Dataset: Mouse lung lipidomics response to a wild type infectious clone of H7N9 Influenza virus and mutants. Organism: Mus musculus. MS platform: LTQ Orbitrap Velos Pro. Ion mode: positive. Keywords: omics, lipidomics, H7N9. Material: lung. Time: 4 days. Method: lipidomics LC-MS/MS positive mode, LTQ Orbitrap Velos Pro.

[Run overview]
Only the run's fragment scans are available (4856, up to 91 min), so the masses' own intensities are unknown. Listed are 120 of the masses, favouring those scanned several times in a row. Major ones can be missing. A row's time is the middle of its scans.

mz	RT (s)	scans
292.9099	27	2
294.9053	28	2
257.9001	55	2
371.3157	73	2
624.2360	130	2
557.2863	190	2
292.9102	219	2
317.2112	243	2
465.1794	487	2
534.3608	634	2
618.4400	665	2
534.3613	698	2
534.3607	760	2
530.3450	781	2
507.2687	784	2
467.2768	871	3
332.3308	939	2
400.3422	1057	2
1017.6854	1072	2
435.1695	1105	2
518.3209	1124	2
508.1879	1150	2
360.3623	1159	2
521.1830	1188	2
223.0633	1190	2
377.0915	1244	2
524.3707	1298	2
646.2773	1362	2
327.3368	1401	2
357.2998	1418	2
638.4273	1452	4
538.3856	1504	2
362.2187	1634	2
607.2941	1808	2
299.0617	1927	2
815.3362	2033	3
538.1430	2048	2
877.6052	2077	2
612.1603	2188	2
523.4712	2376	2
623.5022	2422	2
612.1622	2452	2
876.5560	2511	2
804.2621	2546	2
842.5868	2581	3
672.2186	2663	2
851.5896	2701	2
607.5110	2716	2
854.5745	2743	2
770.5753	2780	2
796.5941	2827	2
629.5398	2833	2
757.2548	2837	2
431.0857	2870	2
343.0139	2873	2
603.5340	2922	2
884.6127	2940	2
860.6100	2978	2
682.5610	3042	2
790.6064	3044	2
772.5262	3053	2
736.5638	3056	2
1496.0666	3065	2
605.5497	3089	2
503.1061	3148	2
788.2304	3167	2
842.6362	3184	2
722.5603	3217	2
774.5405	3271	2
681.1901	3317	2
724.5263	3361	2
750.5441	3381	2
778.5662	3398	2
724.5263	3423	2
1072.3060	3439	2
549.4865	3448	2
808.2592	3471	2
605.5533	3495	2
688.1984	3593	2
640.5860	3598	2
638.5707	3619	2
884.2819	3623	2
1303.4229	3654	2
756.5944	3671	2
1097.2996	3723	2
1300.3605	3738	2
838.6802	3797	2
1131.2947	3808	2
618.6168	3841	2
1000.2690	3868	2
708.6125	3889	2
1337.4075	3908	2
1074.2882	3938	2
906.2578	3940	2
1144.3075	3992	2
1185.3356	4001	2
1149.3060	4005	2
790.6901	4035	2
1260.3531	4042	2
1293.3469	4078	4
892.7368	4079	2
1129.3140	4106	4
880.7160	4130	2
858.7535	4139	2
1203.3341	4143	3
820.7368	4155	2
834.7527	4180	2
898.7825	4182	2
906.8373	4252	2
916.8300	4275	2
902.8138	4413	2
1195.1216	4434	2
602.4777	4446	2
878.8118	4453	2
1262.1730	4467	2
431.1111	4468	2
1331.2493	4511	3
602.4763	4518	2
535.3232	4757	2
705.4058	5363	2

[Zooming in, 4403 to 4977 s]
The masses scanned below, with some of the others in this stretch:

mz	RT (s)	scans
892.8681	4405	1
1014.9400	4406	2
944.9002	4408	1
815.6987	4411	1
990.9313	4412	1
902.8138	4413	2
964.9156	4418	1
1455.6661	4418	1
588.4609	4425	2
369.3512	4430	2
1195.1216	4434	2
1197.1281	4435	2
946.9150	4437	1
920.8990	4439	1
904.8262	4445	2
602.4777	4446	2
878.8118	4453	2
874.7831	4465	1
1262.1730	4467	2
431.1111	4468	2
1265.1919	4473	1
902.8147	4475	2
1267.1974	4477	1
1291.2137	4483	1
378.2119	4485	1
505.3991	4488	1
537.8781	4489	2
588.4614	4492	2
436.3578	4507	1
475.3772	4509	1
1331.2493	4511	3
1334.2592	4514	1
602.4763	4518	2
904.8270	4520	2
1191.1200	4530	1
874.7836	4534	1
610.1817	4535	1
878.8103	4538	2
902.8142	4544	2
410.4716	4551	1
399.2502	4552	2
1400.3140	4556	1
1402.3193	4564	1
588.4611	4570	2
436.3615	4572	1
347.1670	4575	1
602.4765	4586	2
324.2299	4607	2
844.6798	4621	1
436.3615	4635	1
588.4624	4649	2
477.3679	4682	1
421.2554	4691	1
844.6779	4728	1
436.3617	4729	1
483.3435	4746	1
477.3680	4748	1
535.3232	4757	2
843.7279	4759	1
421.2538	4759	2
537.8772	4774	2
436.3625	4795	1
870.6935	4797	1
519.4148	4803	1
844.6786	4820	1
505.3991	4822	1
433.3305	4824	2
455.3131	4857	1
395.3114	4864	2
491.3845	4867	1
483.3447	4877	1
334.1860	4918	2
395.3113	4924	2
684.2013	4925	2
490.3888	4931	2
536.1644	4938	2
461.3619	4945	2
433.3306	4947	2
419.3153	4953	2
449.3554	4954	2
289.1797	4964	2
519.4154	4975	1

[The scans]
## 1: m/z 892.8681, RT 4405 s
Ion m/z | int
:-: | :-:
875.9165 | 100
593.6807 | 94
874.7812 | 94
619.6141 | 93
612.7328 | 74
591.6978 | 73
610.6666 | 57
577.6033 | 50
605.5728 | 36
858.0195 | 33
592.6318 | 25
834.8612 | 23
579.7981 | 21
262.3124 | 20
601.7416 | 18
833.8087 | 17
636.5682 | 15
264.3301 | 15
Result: Tentative composition C57H114NO5+.

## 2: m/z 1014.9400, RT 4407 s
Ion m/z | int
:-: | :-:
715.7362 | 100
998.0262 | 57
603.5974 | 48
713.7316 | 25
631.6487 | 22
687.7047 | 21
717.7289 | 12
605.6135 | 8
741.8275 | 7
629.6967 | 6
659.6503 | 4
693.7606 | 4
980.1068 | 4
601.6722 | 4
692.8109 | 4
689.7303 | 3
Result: Composition C65H124NO6+; not identified further.

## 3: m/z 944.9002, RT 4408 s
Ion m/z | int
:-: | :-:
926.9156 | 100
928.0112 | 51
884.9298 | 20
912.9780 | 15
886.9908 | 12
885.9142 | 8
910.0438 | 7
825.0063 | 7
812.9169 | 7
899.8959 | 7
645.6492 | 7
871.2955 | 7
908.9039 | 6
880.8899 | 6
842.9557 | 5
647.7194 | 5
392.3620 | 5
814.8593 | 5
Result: Tentative composition C61H118NO5+. A better scan would help confirm this. Some main peaks are unassigned, so the spectrum may be mixed.

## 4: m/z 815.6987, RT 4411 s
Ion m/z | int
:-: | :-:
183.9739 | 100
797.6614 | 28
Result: Tentative composition C47H96N2O6P+.

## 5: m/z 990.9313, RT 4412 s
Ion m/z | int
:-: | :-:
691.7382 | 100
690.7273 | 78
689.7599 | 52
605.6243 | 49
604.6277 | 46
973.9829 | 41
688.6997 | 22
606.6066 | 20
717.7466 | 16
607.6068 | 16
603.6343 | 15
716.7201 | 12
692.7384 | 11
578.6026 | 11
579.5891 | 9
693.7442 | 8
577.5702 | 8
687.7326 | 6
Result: Tentative composition C63H122NO6+. The selected precursor is its M+2 isotope peak.

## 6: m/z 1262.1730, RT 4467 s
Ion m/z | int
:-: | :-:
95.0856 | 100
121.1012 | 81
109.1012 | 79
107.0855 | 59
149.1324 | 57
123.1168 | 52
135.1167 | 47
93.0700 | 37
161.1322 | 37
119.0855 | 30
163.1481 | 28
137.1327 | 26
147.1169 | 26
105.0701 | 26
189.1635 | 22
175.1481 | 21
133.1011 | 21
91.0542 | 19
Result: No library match. No confident formula. Low-mass fragments fit 163.1481 C12H19+, 161.1322 C12H17+, 149.1324 C11H17+, 147.1169 C11H15+, 137.1327 C10H17+, 135.1167 C10H15+, 133.1011 C10H13+, 123.1168 C9H15+, 121.1012 C9H13+, 119.0855 C9H11+, 109.1012 C8H13+, 107.0855 C8H11+, 105.0701 C8H9+, 95.0856 C7H11+, 93.0700 C7H9+, 91.0542 C7H7+. Possible markers: 91.0542 (benzyl or tropylium).

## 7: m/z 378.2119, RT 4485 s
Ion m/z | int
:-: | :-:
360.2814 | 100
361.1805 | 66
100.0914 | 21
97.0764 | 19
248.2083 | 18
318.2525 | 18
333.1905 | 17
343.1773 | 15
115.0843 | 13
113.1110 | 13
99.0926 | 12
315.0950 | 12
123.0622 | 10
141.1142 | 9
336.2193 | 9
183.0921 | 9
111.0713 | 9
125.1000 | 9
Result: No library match. No confident formula. Neutral losses: CH3NO to 333.1905. Low-mass fragments fit 97.0764 C5H9N2+.

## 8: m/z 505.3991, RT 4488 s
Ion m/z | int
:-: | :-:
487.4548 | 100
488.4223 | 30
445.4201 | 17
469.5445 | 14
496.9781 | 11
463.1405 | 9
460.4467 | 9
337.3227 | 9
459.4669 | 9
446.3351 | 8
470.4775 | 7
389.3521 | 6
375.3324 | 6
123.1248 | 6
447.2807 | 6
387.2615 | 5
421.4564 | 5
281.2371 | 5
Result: Tentative composition C30H53N2O4+. Another ion of the same compound would help confirm this. Some main peaks are unassigned, so the spectrum may be mixed.

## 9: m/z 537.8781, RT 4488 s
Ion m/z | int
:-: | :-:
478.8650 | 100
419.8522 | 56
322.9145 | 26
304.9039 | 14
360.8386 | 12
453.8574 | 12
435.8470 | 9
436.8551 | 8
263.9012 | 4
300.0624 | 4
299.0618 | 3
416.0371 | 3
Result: Reads as inorganic or metal-containing ion. Confidence 0.80.

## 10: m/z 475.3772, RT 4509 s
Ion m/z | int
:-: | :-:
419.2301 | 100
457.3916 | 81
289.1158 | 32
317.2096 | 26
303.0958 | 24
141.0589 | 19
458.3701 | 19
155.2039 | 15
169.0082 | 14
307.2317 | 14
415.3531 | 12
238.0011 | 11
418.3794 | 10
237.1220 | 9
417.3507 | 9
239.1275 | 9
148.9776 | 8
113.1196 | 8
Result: Tentative composition C30H51O4+. Some main peaks are unassigned, so the spectrum may be mixed.

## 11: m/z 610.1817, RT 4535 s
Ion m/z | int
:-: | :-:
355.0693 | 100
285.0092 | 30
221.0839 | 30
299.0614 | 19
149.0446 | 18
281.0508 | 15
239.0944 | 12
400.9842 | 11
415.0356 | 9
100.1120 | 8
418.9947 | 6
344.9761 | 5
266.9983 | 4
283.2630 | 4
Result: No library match. No confident formula. Low-mass fragments fit 149.0446 C5H9O5+, 100.1120 C6H14N+.

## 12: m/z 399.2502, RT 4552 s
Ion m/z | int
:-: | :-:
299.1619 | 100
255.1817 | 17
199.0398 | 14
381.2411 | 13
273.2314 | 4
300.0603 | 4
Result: [M+H]+ of C18H39O7P; best candidate, uncertain: Tri(butoxyethyl)phosphate, CCCCOCCOP(=O)(OCCOCCCC)OCCOCCCC. Confidence 0.55.
Structure candidates for C18H39O7P [M+H]+, most likely first:
0.55 Tri(butoxyethyl)phosphate, CCCCOCCOP(=O)(OCCOCCCC)OCCOCCCC
0.45 something else
Peaks:
381.2411 = C18H38O6P+
299.1619 = C12H28O6P+

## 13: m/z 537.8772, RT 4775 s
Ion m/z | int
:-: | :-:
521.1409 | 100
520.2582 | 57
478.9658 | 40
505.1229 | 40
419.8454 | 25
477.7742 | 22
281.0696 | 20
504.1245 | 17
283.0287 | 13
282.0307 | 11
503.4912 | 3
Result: Reads as inorganic or metal-containing ion. A better scan would help confirm this. Confidence 0.78.

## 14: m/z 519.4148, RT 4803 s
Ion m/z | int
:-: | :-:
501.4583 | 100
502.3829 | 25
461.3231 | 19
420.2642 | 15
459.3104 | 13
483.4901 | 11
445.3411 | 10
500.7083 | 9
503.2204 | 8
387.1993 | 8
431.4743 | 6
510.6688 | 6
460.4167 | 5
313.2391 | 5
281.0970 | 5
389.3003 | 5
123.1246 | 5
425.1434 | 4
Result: Tentative composition C31H55N2O4+. Some main peaks are unassigned, so the spectrum may be mixed.

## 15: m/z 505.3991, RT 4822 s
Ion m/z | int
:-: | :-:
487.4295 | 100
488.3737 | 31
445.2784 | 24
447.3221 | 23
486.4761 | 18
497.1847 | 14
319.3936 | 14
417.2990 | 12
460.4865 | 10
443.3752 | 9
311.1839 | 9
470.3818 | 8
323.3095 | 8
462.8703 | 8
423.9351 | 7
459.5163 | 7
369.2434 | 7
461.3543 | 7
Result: Tentative composition C30H53N2O4+.

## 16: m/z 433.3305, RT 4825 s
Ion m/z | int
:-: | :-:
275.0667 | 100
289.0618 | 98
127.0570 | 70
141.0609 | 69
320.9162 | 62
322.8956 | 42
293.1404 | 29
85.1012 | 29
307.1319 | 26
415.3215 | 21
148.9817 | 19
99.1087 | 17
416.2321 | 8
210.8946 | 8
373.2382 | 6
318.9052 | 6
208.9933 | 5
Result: Tentative composition C27H45O4+. Some main peaks are unassigned, so the spectrum may be mixed.

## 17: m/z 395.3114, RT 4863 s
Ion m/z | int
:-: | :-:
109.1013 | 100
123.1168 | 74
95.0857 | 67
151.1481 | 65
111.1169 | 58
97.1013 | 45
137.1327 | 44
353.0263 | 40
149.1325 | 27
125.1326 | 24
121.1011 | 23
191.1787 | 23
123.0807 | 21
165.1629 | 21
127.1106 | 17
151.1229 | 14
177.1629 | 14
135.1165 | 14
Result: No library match. No confident formula. Low-mass fragments fit 151.1481 C11H19+, 151.1229 C9H15N2+, 149.1325 C11H17+, 137.1327 C10H17+, 135.1165 C10H15+, 125.1326 C9H17+, 123.1168 C9H15+, 123.0807 C8H11O+, 121.1011 C9H13+, 111.1169 C8H15+, 109.1013 C8H13+, 97.1013 C7H13+, 95.0857 C7H11+.

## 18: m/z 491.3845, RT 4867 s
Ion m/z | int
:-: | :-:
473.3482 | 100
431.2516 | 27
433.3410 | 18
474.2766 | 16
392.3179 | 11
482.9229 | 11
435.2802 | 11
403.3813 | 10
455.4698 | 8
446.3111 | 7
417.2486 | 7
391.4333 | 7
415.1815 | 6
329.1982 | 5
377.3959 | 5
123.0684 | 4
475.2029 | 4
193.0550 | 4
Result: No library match. Ranked ion formulas (unconfirmed): C29H51N2O4+, score 0.09.

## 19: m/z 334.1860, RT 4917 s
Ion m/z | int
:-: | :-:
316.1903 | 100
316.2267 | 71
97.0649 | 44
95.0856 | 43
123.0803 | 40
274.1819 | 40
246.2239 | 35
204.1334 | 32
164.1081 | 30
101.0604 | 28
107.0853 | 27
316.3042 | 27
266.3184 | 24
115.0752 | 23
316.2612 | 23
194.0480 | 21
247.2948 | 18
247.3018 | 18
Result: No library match. No confident formula. Low-mass fragments fit 123.0803 C8H11O+, 107.0853 C8H11+, 101.0604 C5H9O2+, 97.0649 C6H9O+, 95.0856 C7H11+.

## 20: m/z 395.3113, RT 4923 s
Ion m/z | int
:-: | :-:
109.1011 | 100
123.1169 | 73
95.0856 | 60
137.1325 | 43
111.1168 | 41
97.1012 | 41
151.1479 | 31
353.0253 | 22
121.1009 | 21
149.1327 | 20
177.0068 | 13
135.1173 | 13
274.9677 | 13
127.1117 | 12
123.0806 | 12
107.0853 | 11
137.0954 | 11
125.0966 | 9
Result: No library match. Ranked ion formulas (unconfirmed): C19H43N2O6+, score 0.11. Low-mass fragments fit 151.1479 C11H19+, 149.1327 C11H17+, 137.1325 C10H17+, 135.1173 C10H15+, 127.1117 C8H15O+, 125.0966 C8H13O+, 123.1169 C9H15+, 123.0806 C8H11O+, 121.1009 C9H13+, 111.1168 C8H15+, 109.1011 C8H13+, 107.0853 C8H11+, 97.1012 C7H13+, 95.0856 C7H11+.

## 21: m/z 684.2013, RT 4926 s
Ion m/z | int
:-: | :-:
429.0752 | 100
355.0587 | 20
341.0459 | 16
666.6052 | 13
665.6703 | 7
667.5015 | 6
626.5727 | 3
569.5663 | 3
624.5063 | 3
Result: Reads as siloxane background ion. A better scan would help confirm this. Confidence 0.93.

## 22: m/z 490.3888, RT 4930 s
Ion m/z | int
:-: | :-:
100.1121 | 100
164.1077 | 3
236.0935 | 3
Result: Tentative composition C30H52NO4+. Confidence 0.77.
Peaks:
100.1121 = C6H14N+

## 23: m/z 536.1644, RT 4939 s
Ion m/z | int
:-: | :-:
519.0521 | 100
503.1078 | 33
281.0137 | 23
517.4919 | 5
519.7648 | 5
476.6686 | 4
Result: Reads as siloxane background ion. A better scan would help confirm this. Confidence 0.93.

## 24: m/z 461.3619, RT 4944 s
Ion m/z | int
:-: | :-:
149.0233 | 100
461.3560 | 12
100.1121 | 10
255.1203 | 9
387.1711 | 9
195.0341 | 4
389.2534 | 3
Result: C29H49O4+; most likely C29H48O4 as [M+H]+. No structure assigned. Confidence 0.92. Likely class: Benzene and substituted derivatives.
Structure candidates for C29H48O4 [M+H]+, most likely first:
0.16 1-O-decyl 2-O-undecyl benzene-1,2-dicarboxylate, CCCCCCCCCCCOC(=O)c1ccccc1C(=O)OCCCCCCCCCC
0.10 2-henicosoxycarbonylbenzoic acid, CCCCCCCCCCCCCCCCCCCCCOC(=O)c1ccccc1C(=O)O
0.03 2-O-heptan-2-yl 1-O-tetradecyl benzene-1,2-dicarboxylate, CCCCCCCCCCCCCCOC(=O)c1ccccc1C(=O)OC(C)CCCCC
0.71 something else
Peaks:
149.0233 = C8H5O3+

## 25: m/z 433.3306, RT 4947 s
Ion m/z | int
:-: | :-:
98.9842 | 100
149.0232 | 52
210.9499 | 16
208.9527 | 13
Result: Tentative composition C27H45O4+. Some main peaks are unassigned, so the spectrum may be mixed.

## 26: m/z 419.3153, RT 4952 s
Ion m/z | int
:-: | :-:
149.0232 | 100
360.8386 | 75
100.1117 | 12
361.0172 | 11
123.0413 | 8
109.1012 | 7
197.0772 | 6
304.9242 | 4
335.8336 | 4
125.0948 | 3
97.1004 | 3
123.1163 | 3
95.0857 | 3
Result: [M+H]+ of C26H42O4; a weak lead is Diisononyl phthalate, CC(C)CCCCCCOC(=O)c1ccccc1C(=O)OCCCCCCC(C)C or something close to it. Confidence 0.55.
Structure candidates for C26H42O4 [M+H]+, most likely first:
0.50 Diisononyl phthalate, CC(C)CCCCCCOC(=O)c1ccccc1C(=O)OCCCCCCC(C)C
0.50 something else
Peaks:
149.0232 = C8H5O3+
109.1012 = C8H13+

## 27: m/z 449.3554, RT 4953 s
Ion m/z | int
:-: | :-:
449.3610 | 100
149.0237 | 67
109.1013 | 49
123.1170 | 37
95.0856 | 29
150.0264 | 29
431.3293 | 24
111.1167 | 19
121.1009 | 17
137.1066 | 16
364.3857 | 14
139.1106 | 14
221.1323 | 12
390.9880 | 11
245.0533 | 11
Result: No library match. No confident formula. Low-mass fragments fit 123.1170 C9H15+, 121.1009 C9H13+, 111.1167 C8H15+, 109.1013 C8H13+, 95.0856 C7H11+.

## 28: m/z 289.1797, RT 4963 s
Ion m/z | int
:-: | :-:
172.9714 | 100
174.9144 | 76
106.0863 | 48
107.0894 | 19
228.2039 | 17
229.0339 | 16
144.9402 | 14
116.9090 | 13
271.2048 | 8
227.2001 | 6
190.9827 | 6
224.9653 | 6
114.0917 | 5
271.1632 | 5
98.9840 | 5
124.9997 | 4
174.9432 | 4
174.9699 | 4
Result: Tentative composition C18H25O3+. This spectrum alone may not be enough to confirm it. Some main peaks are unassigned, so the spectrum may be mixed.

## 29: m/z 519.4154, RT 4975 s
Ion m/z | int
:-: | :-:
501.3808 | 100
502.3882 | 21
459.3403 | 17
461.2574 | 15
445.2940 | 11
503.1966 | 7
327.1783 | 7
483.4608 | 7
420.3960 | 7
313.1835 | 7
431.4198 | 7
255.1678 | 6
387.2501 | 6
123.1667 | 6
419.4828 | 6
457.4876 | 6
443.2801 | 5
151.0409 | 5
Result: Tentative composition C31H55N2O4+. Confidence 0.52.
Peaks:
502.3882 = C31H52NO4+
501.3808 = C31H51NO4+•

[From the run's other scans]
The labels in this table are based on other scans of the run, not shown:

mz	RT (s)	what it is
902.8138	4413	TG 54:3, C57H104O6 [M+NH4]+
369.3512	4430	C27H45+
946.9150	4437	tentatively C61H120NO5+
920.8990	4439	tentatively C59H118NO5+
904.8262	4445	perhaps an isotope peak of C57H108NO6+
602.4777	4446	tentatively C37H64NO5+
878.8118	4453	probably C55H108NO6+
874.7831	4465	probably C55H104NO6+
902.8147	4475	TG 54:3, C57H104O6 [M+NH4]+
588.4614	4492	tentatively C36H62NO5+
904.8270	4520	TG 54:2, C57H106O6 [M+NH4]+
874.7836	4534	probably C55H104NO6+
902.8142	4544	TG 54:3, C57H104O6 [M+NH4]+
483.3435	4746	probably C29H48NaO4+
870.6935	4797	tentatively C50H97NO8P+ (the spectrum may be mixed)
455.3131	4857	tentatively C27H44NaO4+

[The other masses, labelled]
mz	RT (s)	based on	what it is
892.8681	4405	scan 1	tentatively C57H114NO5+
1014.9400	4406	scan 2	probably C65H124NO6+
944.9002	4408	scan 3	tentatively C61H118NO5+ (the spectrum may be mixed)
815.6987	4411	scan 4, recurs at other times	tentatively C47H96N2O6P+ (perhaps background, or a peak's tail)
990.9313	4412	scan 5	perhaps an isotope peak of C63H122NO6+
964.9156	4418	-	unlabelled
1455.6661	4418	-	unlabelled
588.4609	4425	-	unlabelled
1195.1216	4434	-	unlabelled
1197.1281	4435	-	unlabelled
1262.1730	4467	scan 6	unlabelled
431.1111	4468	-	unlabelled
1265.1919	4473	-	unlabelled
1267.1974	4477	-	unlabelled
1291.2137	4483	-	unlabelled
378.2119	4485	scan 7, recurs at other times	unlabelled (perhaps background, or a peak's tail)
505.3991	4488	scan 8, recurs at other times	tentatively C30H53N2O4+ (the spectrum may be mixed) (perhaps background, or a peak's tail)
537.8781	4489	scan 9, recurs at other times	probably an inorganic or metal-containing ion (perhaps background, or a peak's tail)
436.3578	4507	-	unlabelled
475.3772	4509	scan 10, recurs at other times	tentatively C30H51O4+ (the spectrum may be mixed) (perhaps background, or a peak's tail)
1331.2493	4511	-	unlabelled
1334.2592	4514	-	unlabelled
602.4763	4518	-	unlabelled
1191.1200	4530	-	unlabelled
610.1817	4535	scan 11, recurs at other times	unlabelled (perhaps background, or a peak's tail)
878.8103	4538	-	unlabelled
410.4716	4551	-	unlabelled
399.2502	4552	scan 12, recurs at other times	tentatively Tri(butoxyethyl)phosphate, C18H39O7P [M+H]+, usually a lab contaminant (perhaps background, or a peak's tail)
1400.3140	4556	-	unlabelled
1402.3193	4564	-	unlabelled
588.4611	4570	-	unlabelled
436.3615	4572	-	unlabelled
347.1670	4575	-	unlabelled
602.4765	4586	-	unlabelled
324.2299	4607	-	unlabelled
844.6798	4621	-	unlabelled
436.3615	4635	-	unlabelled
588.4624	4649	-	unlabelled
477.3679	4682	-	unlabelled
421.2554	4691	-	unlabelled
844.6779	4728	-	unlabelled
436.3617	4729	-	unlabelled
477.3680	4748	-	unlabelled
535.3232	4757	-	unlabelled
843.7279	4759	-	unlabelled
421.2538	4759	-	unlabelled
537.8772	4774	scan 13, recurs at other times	probably an inorganic or metal-containing ion (perhaps background, or a peak's tail)
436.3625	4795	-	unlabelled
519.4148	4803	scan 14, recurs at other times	tentatively C31H55N2O4+ (the spectrum may be mixed) (perhaps background, or a peak's tail)
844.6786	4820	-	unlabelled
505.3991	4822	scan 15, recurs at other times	tentatively C30H53N2O4+ (perhaps background, or a peak's tail)
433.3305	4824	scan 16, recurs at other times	tentatively C27H45O4+ (the spectrum may be mixed) (perhaps background, or a peak's tail)
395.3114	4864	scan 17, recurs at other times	unlabelled (perhaps background, or a peak's tail)
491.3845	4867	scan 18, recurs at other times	unlabelled (perhaps background, or a peak's tail)
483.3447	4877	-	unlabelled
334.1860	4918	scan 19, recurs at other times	unlabelled (perhaps background, or a peak's tail)
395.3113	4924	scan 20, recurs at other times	unlabelled (perhaps background, or a peak's tail)
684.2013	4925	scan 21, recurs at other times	probably a siloxane background ion (perhaps background, or a peak's tail)
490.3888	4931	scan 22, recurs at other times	tentatively C30H52NO4+ (perhaps background, or a peak's tail)
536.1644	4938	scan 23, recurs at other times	probably a siloxane background ion (perhaps background, or a peak's tail)
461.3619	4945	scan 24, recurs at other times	probably C29H48O4 [M+H]+ (perhaps background, or a peak's tail)
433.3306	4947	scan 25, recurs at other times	tentatively C27H45O4+ (the spectrum may be mixed) (perhaps background, or a peak's tail)
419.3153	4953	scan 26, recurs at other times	tentatively Diisononyl phthalate or an isomer, C26H42O4 [M+H]+, usually a lab contaminant (perhaps background, or a peak's tail)
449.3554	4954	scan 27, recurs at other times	unlabelled (perhaps background, or a peak's tail)
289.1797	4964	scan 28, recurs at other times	tentatively C18H25O3+ (the spectrum may be mixed) (perhaps background, or a peak's tail)
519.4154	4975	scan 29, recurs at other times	tentatively C31H55N2O4+ (perhaps background, or a peak's tail)